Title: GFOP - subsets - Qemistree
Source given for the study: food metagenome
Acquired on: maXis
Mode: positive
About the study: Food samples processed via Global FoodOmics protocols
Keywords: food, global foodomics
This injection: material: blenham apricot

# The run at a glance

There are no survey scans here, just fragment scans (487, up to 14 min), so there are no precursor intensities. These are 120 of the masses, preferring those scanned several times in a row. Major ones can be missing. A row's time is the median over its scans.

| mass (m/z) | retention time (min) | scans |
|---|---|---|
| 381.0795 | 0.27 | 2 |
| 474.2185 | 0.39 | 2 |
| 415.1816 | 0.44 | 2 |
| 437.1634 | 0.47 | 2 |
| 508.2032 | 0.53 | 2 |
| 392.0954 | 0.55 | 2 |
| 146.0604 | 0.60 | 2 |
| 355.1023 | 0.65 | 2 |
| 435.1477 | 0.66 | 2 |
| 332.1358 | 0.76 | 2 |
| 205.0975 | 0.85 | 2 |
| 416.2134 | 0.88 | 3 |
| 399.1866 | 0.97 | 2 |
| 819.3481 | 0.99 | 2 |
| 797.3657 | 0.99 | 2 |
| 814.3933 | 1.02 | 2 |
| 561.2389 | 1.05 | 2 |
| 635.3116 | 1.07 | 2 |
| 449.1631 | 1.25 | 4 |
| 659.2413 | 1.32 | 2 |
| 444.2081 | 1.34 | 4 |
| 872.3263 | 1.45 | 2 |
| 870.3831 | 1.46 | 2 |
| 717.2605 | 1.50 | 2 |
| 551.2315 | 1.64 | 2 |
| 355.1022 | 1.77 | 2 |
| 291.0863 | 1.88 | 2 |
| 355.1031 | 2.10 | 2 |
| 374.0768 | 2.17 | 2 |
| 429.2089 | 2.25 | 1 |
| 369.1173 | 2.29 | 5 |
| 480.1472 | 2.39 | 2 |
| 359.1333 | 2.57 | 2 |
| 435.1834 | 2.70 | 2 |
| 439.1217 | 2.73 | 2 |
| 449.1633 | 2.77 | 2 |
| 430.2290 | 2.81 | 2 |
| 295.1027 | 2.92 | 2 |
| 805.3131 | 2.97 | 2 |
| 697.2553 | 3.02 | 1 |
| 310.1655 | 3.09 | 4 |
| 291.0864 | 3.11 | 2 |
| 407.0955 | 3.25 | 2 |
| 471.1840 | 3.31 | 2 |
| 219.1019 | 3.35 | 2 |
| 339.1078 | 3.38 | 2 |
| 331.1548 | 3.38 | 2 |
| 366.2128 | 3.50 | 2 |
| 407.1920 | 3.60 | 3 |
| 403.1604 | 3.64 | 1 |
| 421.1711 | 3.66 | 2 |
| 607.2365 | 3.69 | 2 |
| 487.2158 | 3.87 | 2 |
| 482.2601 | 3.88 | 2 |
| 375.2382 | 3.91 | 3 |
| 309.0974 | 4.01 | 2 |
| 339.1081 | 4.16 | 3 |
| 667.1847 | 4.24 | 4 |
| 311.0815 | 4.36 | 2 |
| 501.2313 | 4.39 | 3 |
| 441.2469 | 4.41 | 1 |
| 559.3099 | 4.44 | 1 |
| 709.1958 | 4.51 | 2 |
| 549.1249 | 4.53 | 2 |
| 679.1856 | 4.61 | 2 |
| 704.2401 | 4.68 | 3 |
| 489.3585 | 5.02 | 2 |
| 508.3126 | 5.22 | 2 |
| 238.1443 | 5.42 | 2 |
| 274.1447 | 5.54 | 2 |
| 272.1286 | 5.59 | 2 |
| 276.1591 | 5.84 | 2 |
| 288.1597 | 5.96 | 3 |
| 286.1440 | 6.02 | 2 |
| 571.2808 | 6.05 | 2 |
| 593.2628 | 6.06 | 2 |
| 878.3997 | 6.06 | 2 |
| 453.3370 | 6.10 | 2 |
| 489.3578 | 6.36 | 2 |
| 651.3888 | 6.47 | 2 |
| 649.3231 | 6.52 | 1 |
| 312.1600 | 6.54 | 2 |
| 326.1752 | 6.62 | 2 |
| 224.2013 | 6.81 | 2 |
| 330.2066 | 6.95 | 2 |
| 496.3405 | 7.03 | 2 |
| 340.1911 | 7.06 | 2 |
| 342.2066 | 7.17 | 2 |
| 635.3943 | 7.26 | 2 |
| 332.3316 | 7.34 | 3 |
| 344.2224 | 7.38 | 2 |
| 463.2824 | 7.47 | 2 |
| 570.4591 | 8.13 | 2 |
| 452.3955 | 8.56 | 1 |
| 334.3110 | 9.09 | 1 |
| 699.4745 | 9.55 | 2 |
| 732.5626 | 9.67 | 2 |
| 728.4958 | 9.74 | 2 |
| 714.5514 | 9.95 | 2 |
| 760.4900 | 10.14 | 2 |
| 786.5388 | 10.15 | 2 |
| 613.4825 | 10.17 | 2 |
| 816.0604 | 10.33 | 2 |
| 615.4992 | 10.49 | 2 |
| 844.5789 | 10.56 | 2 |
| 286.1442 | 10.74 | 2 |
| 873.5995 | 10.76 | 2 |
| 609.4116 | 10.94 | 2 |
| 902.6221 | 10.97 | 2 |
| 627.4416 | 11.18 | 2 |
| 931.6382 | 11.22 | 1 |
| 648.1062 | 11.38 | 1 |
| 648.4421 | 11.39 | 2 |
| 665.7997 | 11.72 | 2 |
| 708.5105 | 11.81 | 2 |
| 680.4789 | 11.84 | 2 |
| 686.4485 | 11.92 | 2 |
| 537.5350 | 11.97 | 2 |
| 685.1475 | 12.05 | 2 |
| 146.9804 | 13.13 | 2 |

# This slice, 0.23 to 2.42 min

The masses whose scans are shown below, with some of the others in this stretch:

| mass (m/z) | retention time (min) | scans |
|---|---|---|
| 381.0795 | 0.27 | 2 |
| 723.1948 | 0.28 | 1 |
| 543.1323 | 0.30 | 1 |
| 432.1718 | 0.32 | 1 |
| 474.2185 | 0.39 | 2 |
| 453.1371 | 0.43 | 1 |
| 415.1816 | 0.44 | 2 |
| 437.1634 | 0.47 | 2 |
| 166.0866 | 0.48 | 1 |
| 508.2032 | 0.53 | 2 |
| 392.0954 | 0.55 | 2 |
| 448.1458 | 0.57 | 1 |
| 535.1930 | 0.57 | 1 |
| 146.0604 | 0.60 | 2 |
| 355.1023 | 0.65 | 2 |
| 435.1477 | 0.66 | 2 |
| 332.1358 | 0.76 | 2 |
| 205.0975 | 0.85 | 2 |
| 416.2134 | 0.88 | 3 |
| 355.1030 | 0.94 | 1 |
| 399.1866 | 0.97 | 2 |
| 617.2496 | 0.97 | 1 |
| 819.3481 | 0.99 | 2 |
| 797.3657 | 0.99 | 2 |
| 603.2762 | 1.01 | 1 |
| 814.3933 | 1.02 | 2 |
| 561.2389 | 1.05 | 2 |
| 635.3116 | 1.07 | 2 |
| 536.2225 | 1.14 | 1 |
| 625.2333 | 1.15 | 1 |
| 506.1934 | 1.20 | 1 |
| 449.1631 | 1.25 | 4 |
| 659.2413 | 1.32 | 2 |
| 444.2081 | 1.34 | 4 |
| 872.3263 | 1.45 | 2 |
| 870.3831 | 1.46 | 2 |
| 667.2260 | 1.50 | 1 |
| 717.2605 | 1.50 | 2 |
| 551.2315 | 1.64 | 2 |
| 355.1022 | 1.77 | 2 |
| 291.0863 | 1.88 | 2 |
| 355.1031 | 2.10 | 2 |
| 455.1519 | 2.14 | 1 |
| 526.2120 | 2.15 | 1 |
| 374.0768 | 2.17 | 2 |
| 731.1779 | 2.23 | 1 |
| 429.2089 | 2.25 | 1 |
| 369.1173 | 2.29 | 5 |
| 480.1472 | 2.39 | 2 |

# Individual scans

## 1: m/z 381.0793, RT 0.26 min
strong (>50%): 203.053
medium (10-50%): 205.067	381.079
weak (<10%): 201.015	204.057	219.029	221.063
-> Ion formula C15H18NaO10+; adduct and structure open. A better scan would help confirm this. (p = 0.93).
Peak formulas, by exact mass:
- 203.053 C6H12NaO6+ (loss of C9H6O4)
- 381.079 precursor

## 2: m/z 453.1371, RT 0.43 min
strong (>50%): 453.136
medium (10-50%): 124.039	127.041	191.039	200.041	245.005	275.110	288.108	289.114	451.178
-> Low-mass fragments fit 124.039 C6H6NO2+.

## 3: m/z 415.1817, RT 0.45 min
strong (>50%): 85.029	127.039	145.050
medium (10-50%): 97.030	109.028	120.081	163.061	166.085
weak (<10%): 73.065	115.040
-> Low-mass fragments fit 163.061 C6H11O5+, 145.050 C6H9O4+, 127.039 C6H7O3+, 120.081 C8H10N+, 115.040 C5H7O3+, 73.065 C4H9O+.

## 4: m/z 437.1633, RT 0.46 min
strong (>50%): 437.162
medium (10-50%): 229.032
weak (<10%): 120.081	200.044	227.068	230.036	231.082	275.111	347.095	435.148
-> Precursor loses C6H10O5 to 275.111. Low-mass fragments fit 120.081 C8H10N+.

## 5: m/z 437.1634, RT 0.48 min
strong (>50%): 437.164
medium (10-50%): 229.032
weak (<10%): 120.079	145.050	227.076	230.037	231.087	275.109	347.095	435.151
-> Ion formula C16H30NaO12+; adduct and structure open. This ion alone may not settle the call.

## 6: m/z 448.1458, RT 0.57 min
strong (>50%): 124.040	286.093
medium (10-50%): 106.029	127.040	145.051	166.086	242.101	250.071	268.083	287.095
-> Ion C18H26NO12+, likely [M+H]+ of C18H25NO12; structure open. (p = 0.98).
Candidates for C18H25NO12 [M+H]+, with the chance of each:
- 0.16 O=C(OCC1OC(OC2(CO)OC(CO)C(O)C2O)C(O)C(O)C1O)c1cccnc1 (in silico)
- 0.05 O=C(OCC1OC(OC2OC(CO)C(O)C(O)C2O)C(O)C(O)C1O)c1cccnc1 (in silico)
- 0.79 not listed
Peak formulas, by exact mass:
- 106.029 C6H4NO+
- 124.040 C6H6NO2+
- 127.040 C6H7O3+
- 145.051 C6H9O4+
- 166.086 C9H12NO2+
- 268.083 C12H14NO6+ (loss of C6H12O6)
- 286.093 C12H16NO7+ (loss of C6H10O5)

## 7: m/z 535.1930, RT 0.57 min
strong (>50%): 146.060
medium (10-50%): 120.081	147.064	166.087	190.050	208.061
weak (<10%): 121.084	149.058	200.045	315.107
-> Low-mass fragments fit 166.087 C9H12NO2+, 120.081 C8H10N+.

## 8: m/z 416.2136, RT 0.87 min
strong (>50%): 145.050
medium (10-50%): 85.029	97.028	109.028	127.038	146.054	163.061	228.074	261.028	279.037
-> Low-mass fragments fit 163.061 C6H11O5+, 145.050 C6H9O4+, 97.028 C5H5O2+, 85.029 C4H5O2+.

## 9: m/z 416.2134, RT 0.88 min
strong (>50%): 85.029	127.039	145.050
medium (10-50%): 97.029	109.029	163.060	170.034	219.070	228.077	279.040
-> [M+NH4]+ of C16H30O11; a weak lead is CCCCOC1OC(CO)C(OC2OC(CO)C(O)C(O)C2O)C(O)C1O or something close to it. (p = 0.52).
Candidates for C16H30O11 [M+NH4]+, with the chance of each:
- 0.34 CCCCOC1OC(CO)C(OC2OC(CO)C(O)C(O)C2O)C(O)C1O
- 0.66 not listed
Peak formulas, by exact mass:
- 85.029 C4H5O2+
- 97.029 C5H5O2+
- 109.029 C6H5O2+
- 127.039 C6H7O3+
- 145.050 C6H9O4+
- 163.060 C6H11O5+

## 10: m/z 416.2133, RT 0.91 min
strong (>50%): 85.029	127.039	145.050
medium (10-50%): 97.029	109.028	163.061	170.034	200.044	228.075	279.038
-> [M+NH4]+ of C16H30O11; a weak lead is CCCCOC1OC(CO)C(OC2OC(CO)C(O)C(O)C2O)C(O)C1O or something close to it. (p = 0.52).
Candidates for C16H30O11 [M+NH4]+, with the chance of each:
- 0.34 CCCCOC1OC(CO)C(OC2OC(CO)C(O)C(O)C2O)C(O)C1O
- 0.66 not listed
Peak formulas, by exact mass:
- 85.029 C4H5O2+
- 97.029 C5H5O2+
- 109.028 C6H5O2+
- 127.039 C6H7O3+
- 145.050 C6H9O4+
- 163.061 C6H11O5+

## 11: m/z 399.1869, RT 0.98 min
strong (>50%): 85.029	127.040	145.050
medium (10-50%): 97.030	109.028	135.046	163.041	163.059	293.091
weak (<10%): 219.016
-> Elutes with scan 9, and the two masses fit one molecule, C16H30O11, as [M+NH4]+ there and [M+H]+ here. So this ion is probably C16H31O11+.
Peak formulas, by exact mass:
- 85.029 C4H5O2+
- 127.040 C6H7O3+
- 145.050 C6H9O4+

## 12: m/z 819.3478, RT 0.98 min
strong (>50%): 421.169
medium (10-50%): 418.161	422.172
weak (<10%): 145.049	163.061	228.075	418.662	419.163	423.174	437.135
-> [2M+Na]+ of C16H30O11; a weak lead is CCCCOC1OC(CO)C(OC2OC(CO)C(O)C(O)C2O)C(O)C1O or something close to it. This ion alone may not settle the call. (p = 0.52).
Peak formulas, by exact mass:
- 421.169 C16H30NaO11+

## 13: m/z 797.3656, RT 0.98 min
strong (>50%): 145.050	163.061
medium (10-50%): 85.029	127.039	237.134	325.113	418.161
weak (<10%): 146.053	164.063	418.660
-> Comes out with scan 12, and the two masses fit one molecule, C16H30O11, as [2M+Na]+ there and [2M+H]+ here. [2M+H]+ of C16H30O11; a weak lead is CCCCOC1OC(CO)C(OC2OC(CO)C(O)C(O)C2O)C(O)C1O or something close to it. This ion alone may not settle the call. (p = 0.51).
Peak formulas, by exact mass:
- 85.029 C4H5O2+
- 127.039 C6H7O3+
- 145.050 C6H9O4+
- 163.061 C6H11O5+
- 237.134 C10H21O6+

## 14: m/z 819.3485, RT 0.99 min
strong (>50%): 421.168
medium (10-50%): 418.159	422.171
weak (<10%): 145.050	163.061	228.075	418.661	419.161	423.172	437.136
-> [2M+Na]+ of C16H30O11; a weak lead is CCCCOC1OC(CO)C(OC2OC(CO)C(O)C(O)C2O)C(O)C1O or something close to it. This ion alone may not settle the call. (p = 0.52).
Peak formulas, by exact mass:
- 421.168 C16H30NaO11+

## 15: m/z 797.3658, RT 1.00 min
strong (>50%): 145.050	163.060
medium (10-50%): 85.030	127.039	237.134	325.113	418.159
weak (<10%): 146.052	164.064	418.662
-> Comes out with scan 12, and the two masses fit one molecule, C16H30O11, as [2M+Na]+ there and [2M+H]+ here. From this scan alone: Low-mass fragments fit 145.050 C6H9O4+, 127.039 C6H7O3+.

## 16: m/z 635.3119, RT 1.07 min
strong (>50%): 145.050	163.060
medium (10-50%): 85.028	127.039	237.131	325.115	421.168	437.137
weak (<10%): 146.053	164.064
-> Low-mass fragments fit 127.039 C6H7O3+, 85.028 C4H5O2+.

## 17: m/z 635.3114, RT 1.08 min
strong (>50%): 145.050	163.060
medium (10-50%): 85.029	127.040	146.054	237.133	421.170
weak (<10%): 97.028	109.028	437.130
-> Low-mass fragments fit 145.050 C6H9O4+, 85.029 C4H5O2+.

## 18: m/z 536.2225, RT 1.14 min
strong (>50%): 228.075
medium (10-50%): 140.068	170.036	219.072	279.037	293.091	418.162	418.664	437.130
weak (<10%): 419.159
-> Unassigned.

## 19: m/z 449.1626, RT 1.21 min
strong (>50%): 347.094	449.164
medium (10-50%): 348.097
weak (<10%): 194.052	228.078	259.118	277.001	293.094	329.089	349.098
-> Ion formula C17H30NaO12+; adduct and structure open. This ion alone may not settle the call.

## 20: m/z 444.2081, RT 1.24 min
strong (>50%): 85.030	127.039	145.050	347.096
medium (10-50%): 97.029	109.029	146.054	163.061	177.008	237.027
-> Ion C17H34NO12+, likely [M+NH4]+ of C17H30O12; structure open. (p = 0.99).
Peak formulas, by exact mass:
- 85.030 C4H5O2+
- 97.029 C5H5O2+
- 109.029 C6H5O2+
- 127.039 C6H7O3+
- 145.050 C6H9O4+
- 163.061 C6H11O5+
- 237.027 C10H7NO6+•

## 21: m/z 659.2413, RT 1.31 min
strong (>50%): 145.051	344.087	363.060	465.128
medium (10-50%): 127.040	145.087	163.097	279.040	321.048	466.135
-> Low-mass fragments fit 163.097 C7H15O4+, 145.087 C7H13O3+, 145.051 C7H5N4+.

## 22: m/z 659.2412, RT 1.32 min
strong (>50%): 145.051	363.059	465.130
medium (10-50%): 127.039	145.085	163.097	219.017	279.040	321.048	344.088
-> Low-mass fragments fit 163.097 C7H15O4+, 145.051 C7H5N4+, 127.039 C6H7O3+.

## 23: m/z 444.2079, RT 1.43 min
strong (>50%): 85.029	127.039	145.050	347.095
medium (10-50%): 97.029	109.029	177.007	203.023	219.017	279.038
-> Ion formula C17H34NO12+; adduct and structure open. (p = 0.99).
Peak formulas, by exact mass:
- 85.029 C4H5O2+
- 97.029 C5H5O2+
- 109.029 C6H5O2+
- 127.039 C6H7O3+
- 145.050 C6H9O4+

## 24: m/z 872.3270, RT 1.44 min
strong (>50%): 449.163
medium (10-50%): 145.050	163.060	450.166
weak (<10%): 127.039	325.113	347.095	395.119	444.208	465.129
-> Low-mass fragments fit 163.060 C6H11O5+, 145.050 C6H9O4+.

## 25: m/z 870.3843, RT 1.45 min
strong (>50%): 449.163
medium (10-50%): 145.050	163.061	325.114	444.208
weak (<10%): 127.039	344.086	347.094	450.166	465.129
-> Ion formula probably C34H64NO24+. This ion alone may not settle the call. (p = 0.59).
Peak formulas, by exact mass:
- 127.039 C6H7O3+
- 145.050 C6H9O4+
- 163.061 C6H11O5+
- 325.114 C12H21O10+
- 444.208 C17H34NO12+
- 449.163 C29H23NO4+•

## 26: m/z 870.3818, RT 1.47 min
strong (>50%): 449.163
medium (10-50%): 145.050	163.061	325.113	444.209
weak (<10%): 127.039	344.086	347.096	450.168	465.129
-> Low-mass fragments fit 163.061 C6H11O5+, 145.050 C6H9O4+, 127.039 C6H7O3+.

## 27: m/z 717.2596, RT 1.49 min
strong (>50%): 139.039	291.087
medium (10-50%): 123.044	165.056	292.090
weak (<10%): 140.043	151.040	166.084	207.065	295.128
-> Ion formula probably C32H45O18+. (p = 0.56).
Peak formulas, by exact mass:
- 123.044 C7H7O2+
- 139.039 C7H7O3+
- 151.040 C8H7O3+
- 165.056 C9H9O3+
- 207.065 C11H11O4+
- 291.087 C15H15O6+

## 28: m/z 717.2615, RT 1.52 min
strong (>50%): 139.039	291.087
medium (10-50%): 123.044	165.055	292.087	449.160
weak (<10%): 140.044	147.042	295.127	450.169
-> Ion formula probably C32H45O18+. (p = 0.56).
Peak formulas, by exact mass:
- 123.044 C7H7O2+
- 139.039 C7H7O3+
- 165.055 C9H9O3+
- 291.087 C15H15O6+

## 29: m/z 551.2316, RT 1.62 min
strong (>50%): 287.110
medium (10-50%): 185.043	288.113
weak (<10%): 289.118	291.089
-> Ion formula probably C22H40NaO14+. (p = 0.70).
Peak formulas, by exact mass:
- 185.043 C6H10NaO5+
- 287.110 C11H20NaO7+

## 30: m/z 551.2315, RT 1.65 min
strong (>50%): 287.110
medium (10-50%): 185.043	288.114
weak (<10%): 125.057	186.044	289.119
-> Ion formula probably C22H40NaO14+. (p = 0.70).
Peak formulas, by exact mass:
- 185.043 C6H10NaO5+
- 287.110 C11H20NaO7+

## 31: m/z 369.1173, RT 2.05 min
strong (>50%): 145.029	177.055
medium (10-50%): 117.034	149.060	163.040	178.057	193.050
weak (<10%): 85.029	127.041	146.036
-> Tentatively 3-O-Feruloylquinic acid, COc1cc(C=CC(=O)OC2CC(O)(C(=O)O)CC(O)C2O)ccc1O (C17H20O9, [M+H]+). (p = 0.53). Likely class: Organooxygen compounds.
Candidates for C17H20O9 [M+H]+, with the chance of each:
- 0.53 3-O-Feruloylquinic acid, COc1cc(C=CC(=O)OC2CC(O)(C(=O)O)CC(O)C2O)ccc1O
- 0.08 COc1ccc(C=CC(=O)OC2CC(O)(C(=O)O)CC(O)C2O)cc1O
- 0.04 4-Feruloylquinic acid, COc1cc(C=CC(=O)OC2C(O)CC(O)(C(=O)O)CC2O)ccc1O
- 0.35 not listed
Peak formulas, by exact mass:
- 85.029 C4H5O2+
- 117.034 C8H5O+
- 145.029 C9H5O2+
- 149.060 C9H9O2+
- 163.040 C9H7O3+
- 177.055 C10H9O3+ (loss of C7H12O6)
- 193.050 C10H9O4+ (loss of C7H12O5)

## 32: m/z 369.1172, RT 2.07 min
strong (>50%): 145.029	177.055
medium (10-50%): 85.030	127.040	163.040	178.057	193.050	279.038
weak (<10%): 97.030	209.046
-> Tentatively 3-O-Feruloylquinic acid, COc1cc(C=CC(=O)OC2CC(O)(C(=O)O)CC(O)C2O)ccc1O (C17H20O9, [M+H]+). (p = 0.52). Likely class: Organooxygen compounds.
Candidates for C17H20O9 [M+H]+, with the chance of each:
- 0.52 3-O-Feruloylquinic acid, COc1cc(C=CC(=O)OC2CC(O)(C(=O)O)CC(O)C2O)ccc1O
- 0.08 COc1ccc(C=CC(=O)OC2CC(O)(C(=O)O)CC(O)C2O)cc1O
- 0.04 4-Feruloylquinic acid, COc1cc(C=CC(=O)OC2C(O)CC(O)(C(=O)O)CC2O)ccc1O
- 0.36 not listed
Peak formulas, by exact mass:
- 85.030 C4H5O2+
- 127.040 C6H7O3+
- 145.029 C9H5O2+
- 163.040 C9H7O3+
- 177.055 C10H9O3+ (loss of C7H12O6)
- 193.050 C10H9O4+ (loss of C7H12O5)
- 209.046 C10H9O5+ (loss of C7H12O4)

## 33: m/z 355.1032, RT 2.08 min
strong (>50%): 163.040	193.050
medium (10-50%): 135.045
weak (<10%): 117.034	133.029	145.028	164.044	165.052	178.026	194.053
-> [M+H]+ of C16H18O9; a weak lead is Chlorogenic Acid, O=C(C=Cc1ccc(O)c(O)c1)OC1CC(O)(C(=O)O)CC(O)C1O or something close to it. (p = 0.54).
Candidates for C16H18O9 [M+H]+, with the chance of each:
- 0.38 Chlorogenic Acid, O=C(C=Cc1ccc(O)c(O)c1)OC1CC(O)(C(=O)O)CC(O)C1O
- 0.12 Scopolin, COc1cc2ccc(=O)oc2cc1OC1OC(CO)C(O)C(O)C1O
- 0.05 Magnolioside, COc1cc2oc(=O)ccc2cc1OC1OC(CO)C(O)C(O)C1O
- 0.45 not listed
Peak formulas, by exact mass:
- 133.029 C8H5O2+
- 135.045 C8H7O2+
- 145.028 C9H5O2+
- 163.040 C9H7O3+ (loss of C7H12O6)
- 193.050 C10H9O4+ (loss of C6H10O5)

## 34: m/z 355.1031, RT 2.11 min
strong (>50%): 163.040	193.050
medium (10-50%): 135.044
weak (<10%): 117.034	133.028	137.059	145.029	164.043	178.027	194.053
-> [M+H]+ of C16H18O9; a weak lead is Chlorogenic Acid, O=C(C=Cc1ccc(O)c(O)c1)OC1CC(O)(C(=O)O)CC(O)C1O or something close to it. (p = 0.54).
Candidates for C16H18O9 [M+H]+, with the chance of each:
- 0.38 Chlorogenic Acid, O=C(C=Cc1ccc(O)c(O)c1)OC1CC(O)(C(=O)O)CC(O)C1O
- 0.12 Scopolin, COc1cc2ccc(=O)oc2cc1OC1OC(CO)C(O)C(O)C1O
- 0.05 Magnolioside, COc1cc2oc(=O)ccc2cc1OC1OC(CO)C(O)C(O)C1O
- 0.45 not listed
Peak formulas, by exact mass:
- 135.044 C8H7O2+
- 145.029 C9H5O2+
- 163.040 C9H7O3+ (loss of C7H12O6)
- 193.050 C10H9O4+ (loss of C6H10O5)

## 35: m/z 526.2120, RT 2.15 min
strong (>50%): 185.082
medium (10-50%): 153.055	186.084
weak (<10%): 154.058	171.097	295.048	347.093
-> Ion C21H36NO14+, likely [M+NH4]+ of C21H32O14; structure open. (p = 0.98).
Peak formulas, by exact mass:
- 153.055 C8H9O3+
- 185.082 C9H13O4+

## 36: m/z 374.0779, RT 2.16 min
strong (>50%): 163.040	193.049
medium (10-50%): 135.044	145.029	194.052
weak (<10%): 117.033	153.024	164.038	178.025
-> Unknown.

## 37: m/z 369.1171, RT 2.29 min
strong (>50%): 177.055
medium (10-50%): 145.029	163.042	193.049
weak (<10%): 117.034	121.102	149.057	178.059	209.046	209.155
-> Ion formula probably C17H21O9+. A better scan would help confirm this. (p = 0.66).
Candidates for C17H22O10 [M+H-H2O]+, with the chance of each:
- 0.09 COc1cc(C=CC(=O)OCC2OC(O)C(O)C(O)C2O)cc(OC)c1O
- 0.09 Sinapoylhexoside, COc1cc(C=CC(=O)OC2OC(CO)C(O)C(O)C2O)cc(OC)c1O
- 0.04 COc1cc(C=CC(=O)OCC(O)C(O)C(O)C(O)C=O)cc(OC)c1O
- 0.78 not listed
Peak formulas, by exact mass:
- 117.034 C8H5O+
- 121.102 C9H13+
- 145.029 C9H5O2+
- 177.055 C10H9O3+ (loss of C7H12O6)

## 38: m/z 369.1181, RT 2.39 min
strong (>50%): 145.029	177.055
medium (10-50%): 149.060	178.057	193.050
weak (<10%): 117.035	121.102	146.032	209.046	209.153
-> Tentatively 3-O-Feruloylquinic acid, COc1cc(C=CC(=O)OC2CC(O)(C(=O)O)CC(O)C2O)ccc1O (C17H20O9, [M+H]+). (p = 0.52). Likely class: Organooxygen compounds.
Candidates for C17H20O9 [M+H]+, with the chance of each:
- 0.52 3-O-Feruloylquinic acid, COc1cc(C=CC(=O)OC2CC(O)(C(=O)O)CC(O)C2O)ccc1O
- 0.08 COc1ccc(C=CC(=O)OC2CC(O)(C(=O)O)CC(O)C2O)cc1O
- 0.04 4-Feruloylquinic acid, COc1cc(C=CC(=O)OC2C(O)CC(O)(C(=O)O)CC2O)ccc1O
- 0.36 not listed
Peak formulas, by exact mass:
- 117.035 C8H5O+
- 121.102 C9H13+
- 145.029 C9H5O2+
- 149.060 C9H9O2+
- 177.055 C10H9O3+ (loss of C7H12O6)
- 193.050 C10H9O4+ (loss of C7H12O5)
- 209.046 C10H9O5+ (loss of C7H12O4)

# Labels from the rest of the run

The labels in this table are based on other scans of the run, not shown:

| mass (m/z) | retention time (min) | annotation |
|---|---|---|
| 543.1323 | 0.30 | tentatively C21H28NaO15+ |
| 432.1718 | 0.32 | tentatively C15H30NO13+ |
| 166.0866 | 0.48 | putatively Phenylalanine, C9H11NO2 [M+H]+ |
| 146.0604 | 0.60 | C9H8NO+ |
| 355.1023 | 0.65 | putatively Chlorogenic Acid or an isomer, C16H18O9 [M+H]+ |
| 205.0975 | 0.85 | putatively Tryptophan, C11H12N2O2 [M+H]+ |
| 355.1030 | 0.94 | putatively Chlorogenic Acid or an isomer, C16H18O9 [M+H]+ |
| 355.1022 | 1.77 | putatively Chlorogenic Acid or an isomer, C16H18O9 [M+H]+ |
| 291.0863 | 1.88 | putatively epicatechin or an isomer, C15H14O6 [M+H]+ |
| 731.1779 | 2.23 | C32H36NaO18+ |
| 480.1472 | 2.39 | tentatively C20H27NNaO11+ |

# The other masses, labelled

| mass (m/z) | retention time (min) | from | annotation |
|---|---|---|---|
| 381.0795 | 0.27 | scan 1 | probably C15H18NaO10+ |
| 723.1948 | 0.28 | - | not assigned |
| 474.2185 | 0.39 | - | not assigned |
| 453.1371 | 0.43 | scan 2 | not assigned |
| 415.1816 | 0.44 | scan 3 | not assigned |
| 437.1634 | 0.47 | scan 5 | probably C16H30NaO12+ |
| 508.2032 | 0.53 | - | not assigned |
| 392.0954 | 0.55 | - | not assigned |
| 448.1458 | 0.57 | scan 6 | probably C18H25NO12 [M+H]+ |
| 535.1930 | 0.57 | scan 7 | not assigned |
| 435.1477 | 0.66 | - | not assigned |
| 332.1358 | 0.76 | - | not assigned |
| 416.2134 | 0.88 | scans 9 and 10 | tentatively CCCCOC1OC(CO)C(OC2OC(CO)C(O)C(O)C2O)C(O)C1O or an isomer, C16H30O11 [M+NH4]+ |
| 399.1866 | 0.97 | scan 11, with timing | probably [M+H]+ of the molecule that gives 416.2134 (tentatively CCCCOC1OC(CO)C(OC2OC(CO)C(O)C(O)C2O)C(O)C1O or an isomer) |
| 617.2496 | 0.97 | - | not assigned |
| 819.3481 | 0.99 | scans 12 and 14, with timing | probably [2M+Na]+ of the molecule that gives 797.3657 (tentatively CCCCOC1OC(CO)C(OC2OC(CO)C(O)C(O)C2O)C(O)C1O or an isomer) |
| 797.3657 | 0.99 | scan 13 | tentatively CCCCOC1OC(CO)C(OC2OC(CO)C(O)C(O)C2O)C(O)C1O or an isomer, C16H30O11 [2M+H]+ |
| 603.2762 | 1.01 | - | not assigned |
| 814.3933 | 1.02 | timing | probably [2M+NH4]+ of the molecule that gives 797.3657 (tentatively CCCCOC1OC(CO)C(OC2OC(CO)C(O)C(O)C2O)C(O)C1O or an isomer) |
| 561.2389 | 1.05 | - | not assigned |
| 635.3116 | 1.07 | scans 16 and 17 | not assigned |
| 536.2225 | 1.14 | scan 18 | not assigned |
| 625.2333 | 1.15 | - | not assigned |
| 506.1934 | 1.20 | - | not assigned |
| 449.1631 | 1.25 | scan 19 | probably C17H30NaO12+ |
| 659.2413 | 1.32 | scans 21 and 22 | not assigned |
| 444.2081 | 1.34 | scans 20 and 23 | probably C17H30O12 [M+NH4]+ |
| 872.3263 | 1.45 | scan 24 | not assigned |
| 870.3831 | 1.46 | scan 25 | tentatively C34H64NO24+ |
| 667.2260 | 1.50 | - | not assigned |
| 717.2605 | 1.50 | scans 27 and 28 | tentatively C32H45O18+ |
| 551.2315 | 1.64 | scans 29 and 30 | tentatively C22H40NaO14+ |
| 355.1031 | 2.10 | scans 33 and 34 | tentatively Chlorogenic Acid or an isomer, C16H18O9 [M+H]+ |
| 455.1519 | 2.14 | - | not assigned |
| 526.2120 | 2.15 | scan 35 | probably C21H32O14 [M+NH4]+ |
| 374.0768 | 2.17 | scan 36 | not assigned |
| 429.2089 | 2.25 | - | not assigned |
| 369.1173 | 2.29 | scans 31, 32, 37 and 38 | tentatively 3-O-Feruloylquinic acid, C17H20O9 [M+H]+ |

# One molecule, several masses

- At 0.88 min, 2 masses probably come from one molecule, tentatively CCCCOC1OC(CO)C(OC2OC(CO)C(O)C(O)C2O)C(O)C1O or an isomer (C16H30O11): 416.2134 [M+NH4]+ and 399.1866 [M+H]+.
- At 0.99 min, 3 masses probably come from one molecule, tentatively CCCCOC1OC(CO)C(OC2OC(CO)C(O)C(O)C2O)C(O)C1O or an isomer (C16H30O11): 797.3657 [2M+H]+, 819.3481 [2M+Na]+ and 814.3933 [2M+NH4]+.